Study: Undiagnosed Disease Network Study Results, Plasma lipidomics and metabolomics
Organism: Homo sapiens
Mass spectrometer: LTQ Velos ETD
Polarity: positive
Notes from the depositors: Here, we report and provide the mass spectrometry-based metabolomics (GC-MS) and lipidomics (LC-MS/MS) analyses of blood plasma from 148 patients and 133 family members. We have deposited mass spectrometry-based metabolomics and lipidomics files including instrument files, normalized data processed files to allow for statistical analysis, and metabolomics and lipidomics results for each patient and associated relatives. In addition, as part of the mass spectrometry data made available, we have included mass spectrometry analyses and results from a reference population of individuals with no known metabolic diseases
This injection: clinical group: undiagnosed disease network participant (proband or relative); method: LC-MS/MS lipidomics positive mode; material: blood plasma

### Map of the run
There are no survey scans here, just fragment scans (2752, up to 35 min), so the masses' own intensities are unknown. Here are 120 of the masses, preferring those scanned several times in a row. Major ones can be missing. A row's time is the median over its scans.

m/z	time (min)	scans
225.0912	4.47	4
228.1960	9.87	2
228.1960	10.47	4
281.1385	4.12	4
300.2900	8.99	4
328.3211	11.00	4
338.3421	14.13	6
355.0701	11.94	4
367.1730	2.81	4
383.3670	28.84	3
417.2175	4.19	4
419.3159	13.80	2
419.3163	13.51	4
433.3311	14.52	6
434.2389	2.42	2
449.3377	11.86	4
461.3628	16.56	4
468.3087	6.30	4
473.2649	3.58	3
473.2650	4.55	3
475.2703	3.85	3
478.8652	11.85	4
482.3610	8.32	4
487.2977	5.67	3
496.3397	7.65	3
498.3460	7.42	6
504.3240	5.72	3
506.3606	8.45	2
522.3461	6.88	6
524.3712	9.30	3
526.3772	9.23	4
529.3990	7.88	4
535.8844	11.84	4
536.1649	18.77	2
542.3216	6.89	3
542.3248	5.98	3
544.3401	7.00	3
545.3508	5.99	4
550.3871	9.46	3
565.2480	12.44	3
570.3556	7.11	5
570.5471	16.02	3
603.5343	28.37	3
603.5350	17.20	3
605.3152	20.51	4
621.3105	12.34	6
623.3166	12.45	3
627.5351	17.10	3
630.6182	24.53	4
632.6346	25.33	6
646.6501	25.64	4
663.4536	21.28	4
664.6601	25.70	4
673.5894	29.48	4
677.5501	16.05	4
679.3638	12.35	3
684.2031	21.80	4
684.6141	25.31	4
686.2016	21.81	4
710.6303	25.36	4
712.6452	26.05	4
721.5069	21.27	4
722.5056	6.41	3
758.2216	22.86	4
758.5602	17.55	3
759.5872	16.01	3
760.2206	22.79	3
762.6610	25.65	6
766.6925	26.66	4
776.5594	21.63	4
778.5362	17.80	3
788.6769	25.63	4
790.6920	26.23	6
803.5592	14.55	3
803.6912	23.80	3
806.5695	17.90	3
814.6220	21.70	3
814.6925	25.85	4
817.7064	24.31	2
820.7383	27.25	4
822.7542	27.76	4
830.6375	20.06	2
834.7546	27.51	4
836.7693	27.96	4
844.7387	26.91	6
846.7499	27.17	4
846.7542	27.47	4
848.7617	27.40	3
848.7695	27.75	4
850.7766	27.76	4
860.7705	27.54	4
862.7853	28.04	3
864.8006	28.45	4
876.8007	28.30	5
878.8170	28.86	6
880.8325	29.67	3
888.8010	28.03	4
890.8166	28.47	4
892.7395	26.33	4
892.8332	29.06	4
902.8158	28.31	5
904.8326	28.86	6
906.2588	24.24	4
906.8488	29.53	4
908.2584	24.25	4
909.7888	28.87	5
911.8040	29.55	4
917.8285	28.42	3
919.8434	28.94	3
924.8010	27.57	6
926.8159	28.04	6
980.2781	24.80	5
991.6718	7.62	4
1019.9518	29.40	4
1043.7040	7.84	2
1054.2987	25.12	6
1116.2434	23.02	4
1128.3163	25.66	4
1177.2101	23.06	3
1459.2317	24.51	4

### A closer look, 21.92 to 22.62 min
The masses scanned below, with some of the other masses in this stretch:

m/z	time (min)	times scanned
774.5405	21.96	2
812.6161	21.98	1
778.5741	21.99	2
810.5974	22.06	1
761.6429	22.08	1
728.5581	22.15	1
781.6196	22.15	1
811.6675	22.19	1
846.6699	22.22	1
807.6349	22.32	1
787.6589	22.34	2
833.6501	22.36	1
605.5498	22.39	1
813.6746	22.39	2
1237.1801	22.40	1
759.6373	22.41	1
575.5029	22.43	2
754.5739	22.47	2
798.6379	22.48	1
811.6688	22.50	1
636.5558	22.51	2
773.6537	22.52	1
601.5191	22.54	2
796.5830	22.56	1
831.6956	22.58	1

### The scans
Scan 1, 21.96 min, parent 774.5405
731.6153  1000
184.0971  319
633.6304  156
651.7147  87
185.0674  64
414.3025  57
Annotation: Ion formula probably C43H78NNaO7P+. A better scan would help confirm this. Much of the strong signal is not assigned to this ion.

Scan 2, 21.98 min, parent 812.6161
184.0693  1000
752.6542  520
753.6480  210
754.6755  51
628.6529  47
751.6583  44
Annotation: Ion formula C46H87NO8P+; adduct and structure open. A better scan would help confirm this.

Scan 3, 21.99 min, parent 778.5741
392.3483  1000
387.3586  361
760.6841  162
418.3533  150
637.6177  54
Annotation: Ion formula C45H81NO7P+; adduct and structure open. A better scan would help confirm this. Much of the strong signal is not assigned to this ion.

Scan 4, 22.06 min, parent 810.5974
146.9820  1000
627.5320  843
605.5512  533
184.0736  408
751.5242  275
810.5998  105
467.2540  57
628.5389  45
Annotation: Ion formula probably C44H86NNaO8P+. A better scan would help confirm this. (p = 0.87).
Annotated peaks:
- 146.9820: C2H5NaO4P+
- 467.2540: C23H41NaO6P+
- 627.5320: C39H72NaO4+
- 628.5389: C35H76NNaO4P+
- 751.5242: C41H77NaO8P+
- 810.5998: precursor

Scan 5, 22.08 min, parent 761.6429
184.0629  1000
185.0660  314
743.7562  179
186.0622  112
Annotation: Ion formula probably C43H88N2O6P+. What was isolated is the M+2 isotope of that ion.

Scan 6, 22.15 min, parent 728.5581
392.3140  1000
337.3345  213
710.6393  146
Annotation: Ion formula probably C41H79NO7P+. A better scan would help confirm this.

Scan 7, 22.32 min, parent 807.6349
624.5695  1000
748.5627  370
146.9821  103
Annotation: Tentatively the lipid SM 40:2;O2 (C45H89N2O6P, [M+Na]+). (p = 0.51).
Annotated peaks:
- 146.9821: C2H5NaO4P+
- 748.5627: C42H80NNaO6P+

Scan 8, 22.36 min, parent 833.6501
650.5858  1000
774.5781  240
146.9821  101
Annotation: Likely formula C47H91N2O6P ([M+Na]+, ion C47H91N2NaO6P+). (p = 0.83). Likely class: Sphingolipids.
Annotated peaks:
- 146.9821: C2H5NaO4P+
- 774.5781: C44H82NNaO6P+

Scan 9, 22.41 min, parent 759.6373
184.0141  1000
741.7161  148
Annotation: Probably SM 38:1;O2, C43H87N2O6P, as [M+H]+. (p = 0.78)

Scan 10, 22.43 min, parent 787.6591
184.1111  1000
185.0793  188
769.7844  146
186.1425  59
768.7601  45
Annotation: Ion formula probably C45H90N2O6P+. What was isolated is the M+2 isotope of that ion.

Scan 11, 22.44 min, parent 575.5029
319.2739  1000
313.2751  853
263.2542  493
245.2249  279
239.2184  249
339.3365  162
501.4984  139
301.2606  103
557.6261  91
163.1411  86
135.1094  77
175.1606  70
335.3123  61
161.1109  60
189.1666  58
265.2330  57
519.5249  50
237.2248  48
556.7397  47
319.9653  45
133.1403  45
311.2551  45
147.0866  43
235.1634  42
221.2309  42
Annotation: Ion formula probably C37H67O4+.

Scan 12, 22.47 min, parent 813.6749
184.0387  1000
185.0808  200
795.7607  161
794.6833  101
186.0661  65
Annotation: Tentatively the lipid SM 42:3;O2 (C47H91N2O6P, [M+H]+). What was isolated is the M+2 isotope of that ion. (p = 0.69)

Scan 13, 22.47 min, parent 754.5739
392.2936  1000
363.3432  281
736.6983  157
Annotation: Ion formula C43H81NO7P+; adduct and structure open. A better scan would help confirm this. (p = 0.98)

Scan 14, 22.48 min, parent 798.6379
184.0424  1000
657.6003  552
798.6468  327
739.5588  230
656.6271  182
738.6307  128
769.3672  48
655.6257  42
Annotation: Ion formula probably C46H89NO7P+. A better scan would help confirm this.

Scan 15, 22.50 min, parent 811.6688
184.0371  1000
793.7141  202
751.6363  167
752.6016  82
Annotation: Tentatively the lipid SM 42:3;O2 (C47H91N2O6P, [M+H]+). (p = 0.55).
Annotated peaks:
- 184.0371: C4H11NO5P+
- 751.6363: C46H88O5P+

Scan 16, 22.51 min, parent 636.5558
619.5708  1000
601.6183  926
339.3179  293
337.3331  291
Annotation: Ion formula probably C39H74NO5+. A better scan would help confirm this. Much of the strong signal is not assigned to this ion.

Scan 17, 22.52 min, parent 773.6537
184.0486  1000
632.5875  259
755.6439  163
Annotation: Ion formula probably C44H90N2O6P+. A better scan would help confirm this.

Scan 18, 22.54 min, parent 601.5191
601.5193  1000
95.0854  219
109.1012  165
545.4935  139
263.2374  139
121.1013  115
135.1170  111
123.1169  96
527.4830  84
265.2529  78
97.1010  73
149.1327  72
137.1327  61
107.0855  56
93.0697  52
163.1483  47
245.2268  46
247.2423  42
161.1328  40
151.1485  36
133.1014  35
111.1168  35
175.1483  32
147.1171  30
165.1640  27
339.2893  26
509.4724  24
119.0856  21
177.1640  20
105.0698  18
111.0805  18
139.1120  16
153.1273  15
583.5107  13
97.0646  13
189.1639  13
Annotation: Ion formula probably C39H69O4+. (p = 0.85).
Annotated peaks:
- 93.0697: C7H9+
- 95.0854: C7H11+
- 97.0646: C6H9O+
- 97.1010: C7H13+
- 105.0698: C8H9+
- 107.0855: C8H11+
- 109.1012: C8H13+
- 111.0805: C7H11O+
- 111.1168: C8H15+
- 119.0856: C9H11+
- 121.1013: C9H13+
- 123.1169: C9H15+
- 133.1014: C10H13+
- 135.1170: C10H15+
- 137.1327: C10H17+
- 139.1120: C9H15O+
- 147.1171: C11H15+
- 149.1327: C11H17+
- 151.1485: C11H19+
- 153.1273: C10H17O+
- 161.1328: C12H17+
- 163.1483: C12H19+
- 165.1640: C12H21+
- 175.1483: C13H19+
- 177.1640: C13H21+
- 189.1639: C14H21+
- 245.2268: C18H29+
- 247.2423: C18H31+
- 263.2374: C18H31O+
- 265.2529: C18H33O+
- 339.2893: C21H39O3+
- 509.4724: C36H61O+
- 527.4830: C36H63O2+
- 545.4935: C36H65O3+
- 583.5107: C39H67O3+
- 601.5193: precursor

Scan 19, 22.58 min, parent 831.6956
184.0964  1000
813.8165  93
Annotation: Ion formula probably C47H96N2O7P+. A better scan would help confirm this. (p = 0.81).
Annotated peaks:
- 184.0964: C9H14NO3+

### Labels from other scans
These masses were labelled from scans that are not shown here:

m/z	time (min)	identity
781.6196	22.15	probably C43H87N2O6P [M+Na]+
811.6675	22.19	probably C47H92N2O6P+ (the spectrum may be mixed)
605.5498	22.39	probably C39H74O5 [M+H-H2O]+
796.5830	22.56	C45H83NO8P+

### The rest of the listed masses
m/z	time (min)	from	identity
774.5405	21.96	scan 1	tentatively C43H78NNaO7P+ (the spectrum may be mixed)
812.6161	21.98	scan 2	probably C46H87NO8P+
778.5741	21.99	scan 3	probably C45H81NO7P+ (the spectrum may be mixed)
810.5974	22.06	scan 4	tentatively C44H86NNaO8P+
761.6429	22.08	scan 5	perhaps an isotope peak of C43H88N2O6P+
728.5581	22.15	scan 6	tentatively C41H79NO7P+
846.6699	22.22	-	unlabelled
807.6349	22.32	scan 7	tentatively SM 40:2;O2, C45H89N2O6P [M+Na]+
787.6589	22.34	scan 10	perhaps an isotope peak of C45H90N2O6P+
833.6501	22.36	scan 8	probably C47H91N2O6P [M+Na]+
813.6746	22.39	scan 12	perhaps an isotope peak of C47H92N2O6P+
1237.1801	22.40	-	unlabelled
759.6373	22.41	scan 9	likely SM 38:1;O2, C43H87N2O6P [M+H]+
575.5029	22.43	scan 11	tentatively C37H67O4+
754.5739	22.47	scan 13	probably C43H81NO7P+
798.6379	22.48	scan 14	tentatively C46H89NO7P+
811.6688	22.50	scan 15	tentatively SM 42:3;O2, C47H91N2O6P [M+H]+
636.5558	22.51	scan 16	tentatively C39H74NO5+ (the spectrum may be mixed)
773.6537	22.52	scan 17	tentatively C44H90N2O6P+
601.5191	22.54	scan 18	tentatively C39H69O4+
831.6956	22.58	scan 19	tentatively C47H96N2O7P+